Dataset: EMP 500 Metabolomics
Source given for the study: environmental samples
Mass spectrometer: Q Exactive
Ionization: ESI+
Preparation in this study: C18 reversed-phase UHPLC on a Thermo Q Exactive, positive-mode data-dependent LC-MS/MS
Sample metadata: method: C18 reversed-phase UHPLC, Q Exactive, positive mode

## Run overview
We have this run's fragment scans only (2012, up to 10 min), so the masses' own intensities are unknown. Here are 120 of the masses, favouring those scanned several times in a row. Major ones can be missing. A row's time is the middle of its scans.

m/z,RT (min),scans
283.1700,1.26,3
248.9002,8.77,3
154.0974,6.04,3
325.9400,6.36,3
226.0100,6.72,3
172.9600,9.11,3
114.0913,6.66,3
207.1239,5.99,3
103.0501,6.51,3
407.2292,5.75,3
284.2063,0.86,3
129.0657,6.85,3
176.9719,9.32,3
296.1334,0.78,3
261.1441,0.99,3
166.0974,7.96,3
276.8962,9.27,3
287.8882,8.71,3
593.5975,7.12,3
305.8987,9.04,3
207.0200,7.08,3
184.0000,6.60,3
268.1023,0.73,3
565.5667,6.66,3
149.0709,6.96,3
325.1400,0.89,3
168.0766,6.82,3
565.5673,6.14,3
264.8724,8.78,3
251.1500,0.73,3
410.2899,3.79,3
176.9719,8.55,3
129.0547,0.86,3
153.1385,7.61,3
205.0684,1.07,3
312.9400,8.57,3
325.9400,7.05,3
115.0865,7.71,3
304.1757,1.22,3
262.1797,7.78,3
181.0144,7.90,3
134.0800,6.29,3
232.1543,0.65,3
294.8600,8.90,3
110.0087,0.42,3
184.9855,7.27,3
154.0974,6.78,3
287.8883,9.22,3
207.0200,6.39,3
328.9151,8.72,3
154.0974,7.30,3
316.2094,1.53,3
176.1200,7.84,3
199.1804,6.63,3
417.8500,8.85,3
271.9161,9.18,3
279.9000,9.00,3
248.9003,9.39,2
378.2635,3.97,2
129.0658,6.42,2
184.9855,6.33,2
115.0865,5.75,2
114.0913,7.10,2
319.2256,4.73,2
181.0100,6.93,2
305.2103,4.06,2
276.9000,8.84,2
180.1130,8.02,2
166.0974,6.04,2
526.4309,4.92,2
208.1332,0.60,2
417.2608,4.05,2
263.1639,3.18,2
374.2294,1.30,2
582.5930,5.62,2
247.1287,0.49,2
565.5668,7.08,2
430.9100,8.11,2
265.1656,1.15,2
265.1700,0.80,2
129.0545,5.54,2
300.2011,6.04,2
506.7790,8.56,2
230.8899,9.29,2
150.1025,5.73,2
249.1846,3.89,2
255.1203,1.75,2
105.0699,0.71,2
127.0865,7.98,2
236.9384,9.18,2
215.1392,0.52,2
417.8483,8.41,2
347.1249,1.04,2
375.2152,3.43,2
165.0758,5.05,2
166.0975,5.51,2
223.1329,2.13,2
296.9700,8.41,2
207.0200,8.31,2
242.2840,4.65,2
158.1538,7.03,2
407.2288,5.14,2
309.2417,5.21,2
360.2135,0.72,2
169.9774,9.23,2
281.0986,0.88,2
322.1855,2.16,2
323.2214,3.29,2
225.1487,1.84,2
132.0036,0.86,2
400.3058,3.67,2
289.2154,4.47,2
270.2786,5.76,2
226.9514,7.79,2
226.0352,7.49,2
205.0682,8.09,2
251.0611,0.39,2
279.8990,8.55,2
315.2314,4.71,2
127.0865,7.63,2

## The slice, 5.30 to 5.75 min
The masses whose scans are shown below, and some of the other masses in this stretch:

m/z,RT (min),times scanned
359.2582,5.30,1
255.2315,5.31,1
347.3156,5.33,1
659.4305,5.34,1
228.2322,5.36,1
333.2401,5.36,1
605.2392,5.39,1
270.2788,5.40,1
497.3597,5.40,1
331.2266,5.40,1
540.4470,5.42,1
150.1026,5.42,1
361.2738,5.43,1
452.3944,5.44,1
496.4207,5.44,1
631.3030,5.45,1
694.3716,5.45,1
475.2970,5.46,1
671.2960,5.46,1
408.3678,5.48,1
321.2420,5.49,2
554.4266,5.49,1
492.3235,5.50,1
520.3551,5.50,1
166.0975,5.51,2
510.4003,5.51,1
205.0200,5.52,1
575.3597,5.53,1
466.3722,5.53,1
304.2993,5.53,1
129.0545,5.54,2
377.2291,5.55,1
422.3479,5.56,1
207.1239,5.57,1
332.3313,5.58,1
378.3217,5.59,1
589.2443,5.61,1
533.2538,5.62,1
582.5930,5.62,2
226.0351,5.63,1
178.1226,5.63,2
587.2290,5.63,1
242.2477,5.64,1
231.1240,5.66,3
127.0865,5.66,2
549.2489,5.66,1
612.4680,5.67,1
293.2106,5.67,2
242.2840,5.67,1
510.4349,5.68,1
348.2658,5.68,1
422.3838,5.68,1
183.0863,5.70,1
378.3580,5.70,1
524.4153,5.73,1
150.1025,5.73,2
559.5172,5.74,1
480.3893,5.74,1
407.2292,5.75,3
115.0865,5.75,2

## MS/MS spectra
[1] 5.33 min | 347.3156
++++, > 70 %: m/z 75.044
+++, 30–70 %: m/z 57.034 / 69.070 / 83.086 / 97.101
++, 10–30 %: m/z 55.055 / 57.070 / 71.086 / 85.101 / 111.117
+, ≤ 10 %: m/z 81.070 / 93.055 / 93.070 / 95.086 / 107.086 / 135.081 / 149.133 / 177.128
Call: C20H43O4+; most likely C20H42O4 as [M+H]+. No structure assigned. (p = 0.97).
Peak assignments: 55.055 C4H7+; 57.034 C3H5O+; 57.070 C4H9+; 69.070 C5H9+; 71.086 C5H11+; 75.044 C3H7O2+; 81.070 C6H9+; 83.086 C6H11+; 85.101 C6H13+; 93.055 C3H9O3+; 93.070 C7H9+; 95.086 C7H11+; 97.101 C7H13+; 107.086 C8H11+; 111.117 C8H15+; 149.133 C11H17+
Structure candidates for C20H42O4 [M+H]+, most likely first: 3-(2-hydroxyheptadecoxy)propane-1,2-diol, CCCCCCCCCCCCCCCC(O)COCC(O)CO, p=0.05; 1-O-(2R-methoxy-hexadecyl)-glycerol, CCCCCCCCCCCCCCC(COCC(O)CO)OC, p=0.05; not listed, p=0.90

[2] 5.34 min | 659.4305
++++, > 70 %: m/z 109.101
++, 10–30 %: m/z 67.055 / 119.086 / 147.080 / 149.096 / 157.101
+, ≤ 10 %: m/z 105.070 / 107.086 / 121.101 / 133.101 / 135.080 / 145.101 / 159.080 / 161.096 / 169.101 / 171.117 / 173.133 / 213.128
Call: [M+H]+, C42H58O6, CC(=O)OC1CC(C)(C)C(=C=CC(C)=CC=CC(C)=CC=CC=C(C)C=CC=C(C)C(=O)CC23OC2(C)CC(O)CC3(C)C)C(C)(O)C1, Fucoxanthin [level 2].
Peak assignments: 67.055 C5H7+; 105.070 C8H9+; 107.086 C8H11+; 109.101 C8H13+; 119.086 C9H11+; 121.101 C9H13+; 133.101 C10H13+; 135.080 C9H11O+; 145.101 C11H13+; 147.080 C10H11O+; 149.096 C10H13O+; 157.101 C12H13+; 159.080 C11H11O+; 161.096 C11H13O+; 169.101 C13H13+; 171.117 C13H15+; 173.133 C13H17+; 213.128 C15H17O+

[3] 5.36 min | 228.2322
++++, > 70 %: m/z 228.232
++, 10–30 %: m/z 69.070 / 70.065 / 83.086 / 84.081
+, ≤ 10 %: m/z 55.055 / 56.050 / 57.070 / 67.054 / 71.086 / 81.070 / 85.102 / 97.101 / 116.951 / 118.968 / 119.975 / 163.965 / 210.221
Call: Composition C14H30NO+; not identified further. (p = 1.00).
Peak assignments: 55.055 C4H7+; 56.050 C3H6N+; 57.070 C4H9+; 67.054 C5H7+; 69.070 C5H9+; 70.065 C4H8N+; 71.086 C5H11+; 81.070 C6H9+; 83.086 C6H11+; 84.081 C5H10N+; 85.102 C6H13+; 97.101 C7H13+; 210.221 C14H28N+; 228.232 precursor

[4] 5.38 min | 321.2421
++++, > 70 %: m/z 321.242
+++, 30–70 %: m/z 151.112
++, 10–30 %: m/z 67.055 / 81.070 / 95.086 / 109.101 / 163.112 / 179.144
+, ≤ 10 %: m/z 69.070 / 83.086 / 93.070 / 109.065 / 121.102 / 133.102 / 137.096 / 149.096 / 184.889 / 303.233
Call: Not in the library, but it fragments like FA 20:3 offset by +13.9793 = +O -H2. 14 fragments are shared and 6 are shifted. Likely C20H32O3, observed as [M+H]+. Treat the relationship as a lead only.
Peak assignments: 67.055 C5H7+; 69.070 C5H9+; 81.070 C6H9+; 83.086 C6H11+; 93.070 C7H9+; 95.086 C7H11+; 109.065 C7H9O+; 109.101 C8H13+; 121.102 C9H13+; 133.102 C10H13+; 137.096 C9H13O+; 149.096 C10H13O+; 151.112 C10H15O+; 163.112 C11H15O+; 179.144 C12H19O+; 303.233 C20H31O2+; 321.242 precursor

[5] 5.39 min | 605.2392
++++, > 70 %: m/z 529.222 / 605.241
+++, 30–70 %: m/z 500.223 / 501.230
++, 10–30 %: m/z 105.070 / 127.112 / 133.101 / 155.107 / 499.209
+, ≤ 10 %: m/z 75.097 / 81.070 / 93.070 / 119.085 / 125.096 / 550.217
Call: C35H33N4O6+; most likely C35H32N4O6 as [M+H]+. No structure assigned. (p = 0.70).
Peak assignments: 81.070 C6H9+; 93.070 C7H9+; 105.070 C8H9+; 119.085 C9H11+; 125.096 C8H13O+; 127.112 C8H15O+; 133.101 C10H13+; 155.107 C9H15O2+; 499.209 C29H29N3O5+•; 500.223 C34H30NO3+; 529.222 C33H29N4O3+; 605.241 precursor

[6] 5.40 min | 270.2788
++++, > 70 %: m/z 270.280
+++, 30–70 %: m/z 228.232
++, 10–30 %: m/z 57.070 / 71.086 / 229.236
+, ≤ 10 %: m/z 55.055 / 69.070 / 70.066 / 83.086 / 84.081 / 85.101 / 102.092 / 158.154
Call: C17H36NO+; most likely C17H35NO as [M+H]+. No structure assigned. (p = 0.98).
Peak assignments: 55.055 C4H7+; 57.070 C4H9+; 69.070 C5H9+; 70.066 C4H8N+; 71.086 C5H11+; 84.081 C5H10N+; 85.101 C6H13+; 102.092 C5H12NO+; 158.154 C9H20NO+; 228.232 C14H30NO+; 270.280 precursor

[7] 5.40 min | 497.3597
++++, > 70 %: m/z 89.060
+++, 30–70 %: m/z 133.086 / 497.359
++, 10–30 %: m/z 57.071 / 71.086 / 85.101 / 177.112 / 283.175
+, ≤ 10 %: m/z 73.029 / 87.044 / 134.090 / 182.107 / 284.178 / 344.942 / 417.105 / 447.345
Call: Ion formula probably C30H50NaO4+. Another ion of the same compound would help confirm this. (p = 0.79).
Peak assignments: 57.071 C4H9+; 71.086 C5H11+; 73.029 C3H5O2+; 85.101 C6H13+; 497.359 precursor

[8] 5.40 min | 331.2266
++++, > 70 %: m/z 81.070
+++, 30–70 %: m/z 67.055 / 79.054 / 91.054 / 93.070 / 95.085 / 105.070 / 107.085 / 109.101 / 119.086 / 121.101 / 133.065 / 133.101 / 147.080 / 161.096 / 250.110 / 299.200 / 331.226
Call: Ion formula probably C19H32NaO3+. (p = 0.69).
Peak assignments: 67.055 C5H7+; 79.054 C6H7+; 81.070 C6H9+; 91.054 C7H7+; 93.070 C7H9+; 95.085 C7H11+; 105.070 C8H9+; 107.085 C8H11+; 109.101 C8H13+; 119.086 C9H11+; 121.101 C9H13+; 133.065 C9H9O+; 133.101 C10H13+; 147.080 C10H11O+; 161.096 C11H13O+; 331.226 precursor
Structure candidates for C19H32O3 [M+Na]+, most likely first: CC12CCC3C(C(O)CC4CC(O)CCC43C)C1CCC2O, p=0.04; Androstane-3,11,17-triol #, CC12CC(O)C3C(CCC4CC(O)CCC43C)C1CCC2O, p=0.04; Androstanetriol, CC12CCCC1C1CC(O)C3(O)CC(O)CCC3(C)C1CC2, p=0.03; 5alpha-androstane-3beta,6alpha,17beta-triol, CC12CCC3C(CC(O)C4CC(O)CCC43C)C1CCC2O, p=0.03; not listed, p=0.86

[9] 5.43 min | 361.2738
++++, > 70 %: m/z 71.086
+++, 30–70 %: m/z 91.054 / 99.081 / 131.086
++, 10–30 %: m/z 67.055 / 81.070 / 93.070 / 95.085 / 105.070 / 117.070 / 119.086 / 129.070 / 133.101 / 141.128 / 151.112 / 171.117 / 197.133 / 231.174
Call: Level 3: related to the [M+H]+ ion of Stenbolone acetate, CC(=O)OC1CCC2C3CCC4CC(=O)C(C)=CC4(C)C3CCC12C, with +CH4 (+16.0313 Da). (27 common, 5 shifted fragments) Formula C23H36O3, [M+H]+. The link is tentative.
Peak assignments: 67.055 C5H7+; 71.086 C5H11+; 81.070 C6H9+; 91.054 C7H7+; 93.070 C7H9+; 95.085 C7H11+; 99.081 C6H11O+; 105.070 C8H9+; 117.070 C9H9+; 119.086 C9H11+; 129.070 C10H9+; 131.086 C10H11+; 133.101 C10H13+; 151.112 C10H15O+; 171.117 C13H15+

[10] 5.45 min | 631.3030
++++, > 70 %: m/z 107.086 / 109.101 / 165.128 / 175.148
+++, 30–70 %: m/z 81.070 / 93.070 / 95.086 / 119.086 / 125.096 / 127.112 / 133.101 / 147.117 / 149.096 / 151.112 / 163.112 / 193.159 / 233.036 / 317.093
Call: Small ions: 151.112 C10H15O+, 147.117 C11H15+, 133.101 C10H13+, 119.086 C9H11+, 109.101 C8H13+, 107.086 C8H11+, 95.086 C7H11+, 93.070 C7H9+, 81.070 C6H9+. Tentative formulas, best first: C34H48O9P+, score 0.15.

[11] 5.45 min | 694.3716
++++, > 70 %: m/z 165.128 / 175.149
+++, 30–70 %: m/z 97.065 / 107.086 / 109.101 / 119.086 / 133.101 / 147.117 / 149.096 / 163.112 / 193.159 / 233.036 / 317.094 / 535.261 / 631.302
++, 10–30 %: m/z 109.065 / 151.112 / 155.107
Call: Small ions: 147.117 C11H15+, 133.101 C10H13+, 119.086 C9H11+, 109.101 C8H13+, 109.065 C7H9O+, 107.086 C8H11+.

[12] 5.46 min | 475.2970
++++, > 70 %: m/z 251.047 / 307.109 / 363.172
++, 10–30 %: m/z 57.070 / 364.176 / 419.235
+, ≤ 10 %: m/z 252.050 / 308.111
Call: C28H44O4P+; most likely C28H43O4P as [M+H]+. No structure assigned. (p = 0.90).
Peak assignments: 57.070 C4H9+; 251.047 C12H12O4P+; 307.109 C16H20O4P+; 363.172 C20H28O4P+; 419.235 C24H36O4P+

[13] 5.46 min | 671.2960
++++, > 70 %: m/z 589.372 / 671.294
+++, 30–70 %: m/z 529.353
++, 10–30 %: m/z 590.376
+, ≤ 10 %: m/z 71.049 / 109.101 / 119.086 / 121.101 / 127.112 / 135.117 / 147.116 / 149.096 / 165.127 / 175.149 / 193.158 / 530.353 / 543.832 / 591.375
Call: Small ions: 135.117 C10H15+, 119.086 C9H11+, 71.049 C4H7O+.

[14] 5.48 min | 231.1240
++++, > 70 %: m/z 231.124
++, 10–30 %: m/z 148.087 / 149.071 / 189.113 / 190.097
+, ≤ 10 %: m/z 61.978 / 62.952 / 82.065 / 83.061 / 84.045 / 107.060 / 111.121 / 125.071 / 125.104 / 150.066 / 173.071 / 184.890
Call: Composition C12H15N4O+; not identified further. (p = 1.00).
Peak assignments: 82.065 C5H8N+; 83.061 C4H7N2+; 84.045 C4H6NO+; 107.060 C6H7N2+; 125.071 C6H9N2O+; 148.087 C8H10N3+; 149.071 C8H9N2O+; 150.066 C7H8N3O+; 173.071 C10H9N2O+; 189.113 C10H13N4+; 190.097 C10H12N3O+; 231.124 precursor

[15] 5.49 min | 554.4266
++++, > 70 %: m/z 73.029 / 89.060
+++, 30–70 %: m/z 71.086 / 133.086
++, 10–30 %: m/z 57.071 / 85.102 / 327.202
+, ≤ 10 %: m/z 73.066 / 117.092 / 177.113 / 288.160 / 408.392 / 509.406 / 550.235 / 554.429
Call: C28H60NO9+; most likely C28H56O9 as [M+NH4]+. No structure assigned. (p = 0.99).
Peak assignments: 57.071 C4H9+; 71.086 C5H11+; 73.029 C3H5O2+; 85.102 C6H13+; 89.060 C4H9O2+; 117.092 C6H13O2+; 133.086 C6H13O3+; 177.113 C8H17O4+; 327.202 C14H31O8+; 509.406 C27H57O8+; 554.429 precursor
Structure candidates for C28H56O9 [M+NH4]+, most likely first: CCCCCCCCCCCCCC(=O)OCCOCCOCCOCCOCCOCCOCCO, p=0.25; not listed, p=0.75

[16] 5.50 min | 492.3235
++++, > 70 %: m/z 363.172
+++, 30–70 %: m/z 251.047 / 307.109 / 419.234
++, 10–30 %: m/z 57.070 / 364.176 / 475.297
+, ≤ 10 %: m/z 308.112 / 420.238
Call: Elutes with scan 12, and the two masses fit one molecule, C28H43O4P, as [M+H]+ there and [M+NH4]+ here. [M+NH4]+ of C28H43O4P; best candidate, uncertain: bis(2,4-ditert-butylphenyl) hydrogen phosphate, CC(C)(C)c1ccc(OP(=O)(O)Oc2ccc(C(C)(C)C)cc2C(C)(C)C)c(C(C)(C)C)c1. (p = 0.64).
Peak assignments: 57.070 C4H9+; 251.047 C12H12O4P+; 307.109 C16H20O4P+; 363.172 C20H28O4P+; 419.234 C24H36O4P+; 475.297 C28H44O4P+
Structure candidates for C28H43O4P [M+NH4]+, most likely first: bis(2,4-ditert-butylphenyl) hydrogen phosphate, CC(C)(C)c1ccc(OP(=O)(O)Oc2ccc(C(C)(C)C)cc2C(C)(C)C)c(C(C)(C)C)c1, p=0.64; bis(2,6-ditert-butylphenyl) hydrogen phosphate, CC(C)(C)c1cccc(C(C)(C)C)c1OP(=O)(O)Oc1c(C(C)(C)C)cccc1C(C)(C)C, p=0.04; bis(3,5-ditert-butylphenyl) hydrogen phosphate, CC(C)(C)c1cc(OP(=O)(O)Oc2cc(C(C)(C)C)cc(C(C)(C)C)c2)cc(C(C)(C)C)c1, p=0.03; not listed, p=0.29

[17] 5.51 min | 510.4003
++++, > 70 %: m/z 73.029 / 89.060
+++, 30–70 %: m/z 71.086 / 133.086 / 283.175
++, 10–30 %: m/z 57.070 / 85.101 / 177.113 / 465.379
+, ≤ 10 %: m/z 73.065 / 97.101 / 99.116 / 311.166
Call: C26H56NO8+; most likely C26H52O8 as [M+NH4]+. No structure assigned. (p = 0.98).
Peak assignments: 57.070 C4H9+; 71.086 C5H11+; 73.029 C3H5O2+; 85.101 C6H13+; 89.060 C4H9O2+; 133.086 C6H13O3+; 177.113 C8H17O4+; 283.175 C12H27O7+; 465.379 C25H53O7+
Structure candidates for C26H52O8 [M+NH4]+, most likely first: CCCCCCCCCCCCCOCCOCCOCCOCCOCCOCCOC=O (in silico), p=0.05; CCCCCCCCCCCCCC(=O)OCCOCCOCCOCCOCCOCCO, p=0.05; not listed, p=0.90

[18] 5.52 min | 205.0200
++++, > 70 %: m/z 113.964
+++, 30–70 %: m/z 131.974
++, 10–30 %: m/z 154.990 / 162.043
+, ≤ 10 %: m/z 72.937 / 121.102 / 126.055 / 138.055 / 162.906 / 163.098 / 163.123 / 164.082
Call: Reads as inorganic or metal-containing ion. (p = 0.80)

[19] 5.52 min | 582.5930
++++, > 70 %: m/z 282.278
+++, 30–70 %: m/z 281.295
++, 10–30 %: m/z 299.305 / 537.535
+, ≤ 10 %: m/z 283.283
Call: [M+NH4]+ of C36H72N2O2; a weak lead is N-[2-(hexadecanoylamino)ethyl]octadecanamide, CCCCCCCCCCCCCCCCCC(=O)NCCNC(=O)CCCCCCCCCCCCCCC or something close to it. (p = 0.52).
Peak assignments: 281.295 C18H37N2+; 282.278 C18H36NO+; 299.305 C18H39N2O+; 537.535 C34H69N2O2+

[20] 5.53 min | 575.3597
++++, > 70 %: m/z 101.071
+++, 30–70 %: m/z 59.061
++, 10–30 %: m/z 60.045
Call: Elutes with scan 15, and together they fit one molecule, C28H56O9, as [M+NH4]+ there and [M+K]+ here. Without that clue: Small ions: 101.071 C4H9N2O+, 60.045 C2H6NO+, 59.061 C2H7N2+.

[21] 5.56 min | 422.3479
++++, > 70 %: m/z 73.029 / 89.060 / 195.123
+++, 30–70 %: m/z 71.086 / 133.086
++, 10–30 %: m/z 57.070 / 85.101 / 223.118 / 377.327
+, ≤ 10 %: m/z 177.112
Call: C22H48NO6+; most likely C22H44O6 as [M+NH4]+. No structure assigned. (p = 0.94).
Peak assignments: 57.070 C4H9+; 71.086 C5H11+; 73.029 C3H5O2+; 85.101 C6H13+; 195.123 C8H19O5+; 223.118 C9H19O6+; 377.327 C21H45O5+
Structure candidates for C22H44O6 [M+NH4]+, most likely first: CCCCCCCCCCCCCOCCOCCOCCOCCOC=O (in silico), p=0.20; not listed, p=0.80

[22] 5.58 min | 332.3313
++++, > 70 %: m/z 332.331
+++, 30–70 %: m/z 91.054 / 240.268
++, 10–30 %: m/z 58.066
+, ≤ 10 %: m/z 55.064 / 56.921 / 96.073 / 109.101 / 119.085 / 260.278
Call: Composition C23H42N+; not identified further. (p = 1.00).
Peak assignments: 58.066 C3H8N+; 91.054 C7H7+; 109.101 C8H13+; 119.085 C9H11+; 240.268 C16H34N+; 332.331 precursor

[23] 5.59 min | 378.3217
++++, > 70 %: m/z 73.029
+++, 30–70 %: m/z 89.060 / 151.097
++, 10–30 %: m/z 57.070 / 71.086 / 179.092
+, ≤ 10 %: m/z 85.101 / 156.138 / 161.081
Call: C20H44NO5+; most likely C20H40O5 as [M+NH4]+. No structure assigned. (p = 0.97).
Peak assignments: 57.070 C4H9+; 71.086 C5H11+; 73.029 C3H5O2+; 85.101 C6H13+; 151.097 C6H15O4+; 156.138 C9H18NO+; 161.081 C7H13O4+; 179.092 C7H15O5+
Structure candidates for C20H40O5 [M+NH4]+, most likely first: CCCCCCCCCCCCCOCCOCCOCCOC=O (in silico), p=0.17; not listed, p=0.83

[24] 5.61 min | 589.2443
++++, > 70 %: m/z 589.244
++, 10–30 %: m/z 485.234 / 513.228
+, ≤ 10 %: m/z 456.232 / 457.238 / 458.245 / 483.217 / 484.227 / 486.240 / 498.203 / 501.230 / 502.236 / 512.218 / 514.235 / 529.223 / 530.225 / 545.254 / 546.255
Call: Mass differences fit CO2 to 545.254, C2H4O2 to 529.223. Tentative formulas, best first: C34H37O9+, score 0.17.

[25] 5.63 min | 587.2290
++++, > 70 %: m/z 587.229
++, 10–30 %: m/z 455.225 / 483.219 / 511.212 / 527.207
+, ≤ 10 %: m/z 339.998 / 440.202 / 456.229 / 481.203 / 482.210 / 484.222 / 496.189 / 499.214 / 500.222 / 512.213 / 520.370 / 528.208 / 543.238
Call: C35H31N4O5+; most likely C35H30N4O5 as [M+H]+. No structure assigned. (p = 0.73).
Peak assignments: 440.202 C32H26NO+; 499.214 C32H27N4O2+; 500.222 C34H30NO3+; 511.212 C33H27N4O2+; 527.207 C33H27N4O3+; 543.238 C34H31N4O3+; 587.229 precursor
Structure candidates for C35H30N4O5 [M+H]+, most likely first: C=CC1=C(C)c2cc3[nH]c(c(C=CC(=O)O)c3C)c3c4nc(cc5[nH]c(cc1n2)c(C)c5C=C)C(C)=C4C(=O)C3C(=O)OC, p=0.44; not listed, p=0.56

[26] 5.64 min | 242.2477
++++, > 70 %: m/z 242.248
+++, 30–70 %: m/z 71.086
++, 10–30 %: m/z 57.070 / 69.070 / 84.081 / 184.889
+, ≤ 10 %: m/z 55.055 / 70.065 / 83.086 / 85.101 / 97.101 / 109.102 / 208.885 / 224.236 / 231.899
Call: C15H32NO+; most likely C15H31NO as [M+H]+. No structure assigned. (p = 0.96).
Peak assignments: 55.055 C4H7+; 57.070 C4H9+; 69.070 C5H9+; 70.065 C4H8N+; 71.086 C5H11+; 83.086 C6H11+; 84.081 C5H10N+; 85.101 C6H13+; 97.101 C7H13+; 109.102 C8H13+; 224.236 C15H30N+; 242.248 precursor

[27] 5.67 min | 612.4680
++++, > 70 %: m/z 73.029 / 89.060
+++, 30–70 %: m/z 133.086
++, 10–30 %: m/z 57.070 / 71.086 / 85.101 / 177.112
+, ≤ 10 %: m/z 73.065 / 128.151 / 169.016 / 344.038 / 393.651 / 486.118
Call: C31H66NO10+; most likely C31H62O10 as [M+NH4]+. No structure assigned. (p = 0.97).
Peak assignments: 57.070 C4H9+; 71.086 C5H11+; 73.029 C3H5O2+; 73.065 C4H9O+; 85.101 C6H13+; 89.060 C4H9O2+; 133.086 C6H13O3+; 177.112 C8H17O4+

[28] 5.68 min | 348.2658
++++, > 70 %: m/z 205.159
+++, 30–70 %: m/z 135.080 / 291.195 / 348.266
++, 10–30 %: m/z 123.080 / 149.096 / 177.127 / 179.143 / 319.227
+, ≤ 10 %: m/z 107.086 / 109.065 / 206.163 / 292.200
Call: Small ions: 149.096 C10H13O+, 109.065 C7H9O+, 107.086 C8H11+.

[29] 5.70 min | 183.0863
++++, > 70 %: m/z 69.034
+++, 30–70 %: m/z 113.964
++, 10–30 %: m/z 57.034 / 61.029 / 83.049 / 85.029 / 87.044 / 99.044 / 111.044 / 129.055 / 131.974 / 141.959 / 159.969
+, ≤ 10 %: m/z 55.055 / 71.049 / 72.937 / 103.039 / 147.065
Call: C6H15O6+; most likely C6H14O6 as [M+H]+. No structure assigned. (p = 1.00).
Peak assignments: 55.055 C4H7+; 57.034 C3H5O+; 61.029 C2H5O2+; 69.034 C4H5O+; 71.049 C4H7O+; 83.049 C5H7O+; 85.029 C4H5O2+; 87.044 C4H7O2+; 99.044 C5H7O2+; 103.039 C4H7O3+; 111.044 C6H7O2+; 129.055 C6H9O3+; 147.065 C6H11O4+
Structure candidates for C6H14O6 [M+H]+, most likely first: Mannitol, OCC(O)C(O)C(O)C(O)CO, p=0.47; not listed, p=0.53

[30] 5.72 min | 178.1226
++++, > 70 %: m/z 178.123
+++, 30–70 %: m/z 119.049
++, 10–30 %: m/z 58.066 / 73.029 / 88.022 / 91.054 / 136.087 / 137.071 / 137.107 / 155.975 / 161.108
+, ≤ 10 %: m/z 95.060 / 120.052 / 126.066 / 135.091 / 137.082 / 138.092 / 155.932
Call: Composition C11H16NO+; not identified further.

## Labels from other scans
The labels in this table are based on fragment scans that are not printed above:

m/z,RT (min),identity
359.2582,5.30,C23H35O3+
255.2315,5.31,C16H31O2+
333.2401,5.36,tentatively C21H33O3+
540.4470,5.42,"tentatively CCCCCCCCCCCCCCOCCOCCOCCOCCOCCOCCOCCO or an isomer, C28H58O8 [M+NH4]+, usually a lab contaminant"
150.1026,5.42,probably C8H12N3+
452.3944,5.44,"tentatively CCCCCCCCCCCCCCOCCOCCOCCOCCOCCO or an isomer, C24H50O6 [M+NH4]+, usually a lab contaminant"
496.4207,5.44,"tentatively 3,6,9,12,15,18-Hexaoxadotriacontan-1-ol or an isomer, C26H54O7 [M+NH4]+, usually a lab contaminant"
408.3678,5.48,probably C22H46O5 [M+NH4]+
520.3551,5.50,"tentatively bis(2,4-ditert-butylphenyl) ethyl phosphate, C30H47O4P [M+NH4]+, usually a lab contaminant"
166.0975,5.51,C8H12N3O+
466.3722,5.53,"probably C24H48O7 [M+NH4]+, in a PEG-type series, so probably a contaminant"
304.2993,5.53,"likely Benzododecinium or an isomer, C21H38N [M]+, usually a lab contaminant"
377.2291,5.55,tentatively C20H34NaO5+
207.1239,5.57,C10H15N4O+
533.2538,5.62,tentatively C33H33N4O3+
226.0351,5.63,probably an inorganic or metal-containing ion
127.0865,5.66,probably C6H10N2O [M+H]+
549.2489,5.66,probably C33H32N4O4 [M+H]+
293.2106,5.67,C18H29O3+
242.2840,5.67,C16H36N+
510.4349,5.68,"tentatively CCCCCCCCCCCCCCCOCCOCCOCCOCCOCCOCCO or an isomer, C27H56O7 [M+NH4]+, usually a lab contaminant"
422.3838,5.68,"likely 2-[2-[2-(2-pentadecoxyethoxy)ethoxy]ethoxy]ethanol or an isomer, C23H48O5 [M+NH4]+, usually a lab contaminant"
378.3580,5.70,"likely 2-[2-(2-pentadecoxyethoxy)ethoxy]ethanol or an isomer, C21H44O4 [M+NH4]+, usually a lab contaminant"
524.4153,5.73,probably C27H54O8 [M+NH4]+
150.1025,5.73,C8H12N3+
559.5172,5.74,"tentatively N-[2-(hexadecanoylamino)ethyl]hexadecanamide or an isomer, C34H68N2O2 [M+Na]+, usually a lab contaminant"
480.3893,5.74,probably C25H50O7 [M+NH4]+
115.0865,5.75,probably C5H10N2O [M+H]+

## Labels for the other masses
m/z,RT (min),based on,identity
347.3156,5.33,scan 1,probably C20H42O4 [M+H]+
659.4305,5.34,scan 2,"putatively Fucoxanthin, C42H58O6 [M+H]+"
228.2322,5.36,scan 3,C14H30NO+
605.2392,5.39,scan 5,probably C35H32N4O6 [M+H]+
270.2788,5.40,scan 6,probably C17H35NO [M+H]+
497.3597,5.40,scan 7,tentatively C30H50NaO4+
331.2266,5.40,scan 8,tentatively C19H32NaO3+
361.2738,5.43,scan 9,probably C23H36O3 [M+H]+
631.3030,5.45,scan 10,unassigned
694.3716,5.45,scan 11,unassigned
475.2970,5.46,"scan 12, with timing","probably [M+H]+ of the molecule that gives 492.3235 (C28H43O4P), usually a lab contaminant"
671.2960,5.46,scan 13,unassigned
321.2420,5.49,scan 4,probably C20H32O3 [M+H]+
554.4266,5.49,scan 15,"probably C28H56O9 [M+NH4]+, in a PEG-type series, so probably a contaminant"
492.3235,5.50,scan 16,"tentatively bis(2,4-ditert-butylphenyl) hydrogen phosphate, C28H43O4P [M+NH4]+, usually a lab contaminant"
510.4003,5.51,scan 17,"probably C26H52O8 [M+NH4]+, in a PEG-type series, so probably a contaminant"
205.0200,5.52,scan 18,probably an inorganic or metal-containing ion
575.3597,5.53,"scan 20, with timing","probably [M+K]+ of the molecule that gives 554.4266 (C28H56O9), in a PEG-type series, so probably a contaminant"
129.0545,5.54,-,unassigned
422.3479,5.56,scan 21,"probably C22H44O6 [M+NH4]+, in a PEG-type series, so probably a contaminant"
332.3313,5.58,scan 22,C23H42N+
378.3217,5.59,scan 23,"probably C20H40O5 [M+NH4]+, in a PEG-type series, so probably a contaminant"
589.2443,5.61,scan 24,unassigned
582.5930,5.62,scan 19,"tentatively N-[2-(hexadecanoylamino)ethyl]octadecanamide or an isomer, C36H72N2O2 [M+NH4]+, usually a lab contaminant"
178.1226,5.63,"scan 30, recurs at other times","probably C11H16NO+ (perhaps background, or a peak's tail)"
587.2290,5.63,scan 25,probably C35H30N4O5 [M+H]+
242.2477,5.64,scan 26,probably C15H31NO [M+H]+
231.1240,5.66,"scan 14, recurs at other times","C12H15N4O+ (perhaps background, or a peak's tail)"
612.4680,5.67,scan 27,probably C31H62O10 [M+NH4]+
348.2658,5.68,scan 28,unassigned
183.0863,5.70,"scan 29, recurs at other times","probably C6H14O6 [M+H]+ (perhaps background, or a peak's tail)"
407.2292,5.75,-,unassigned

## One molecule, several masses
- At 5.49 min, 2 masses probably come from one molecule, C28H56O9, in a PEG-type series, so probably a contaminant: 554.4266 [M+NH4]+ and 575.3597 [M+K]+.
- At 5.50 min, 2 masses probably come from one molecule, tentatively bis(2,4-ditert-butylphenyl) hydrogen phosphate (C28H43O4P), usually a lab contaminant: 492.3235 [M+NH4]+ and 475.2970 [M+H]+.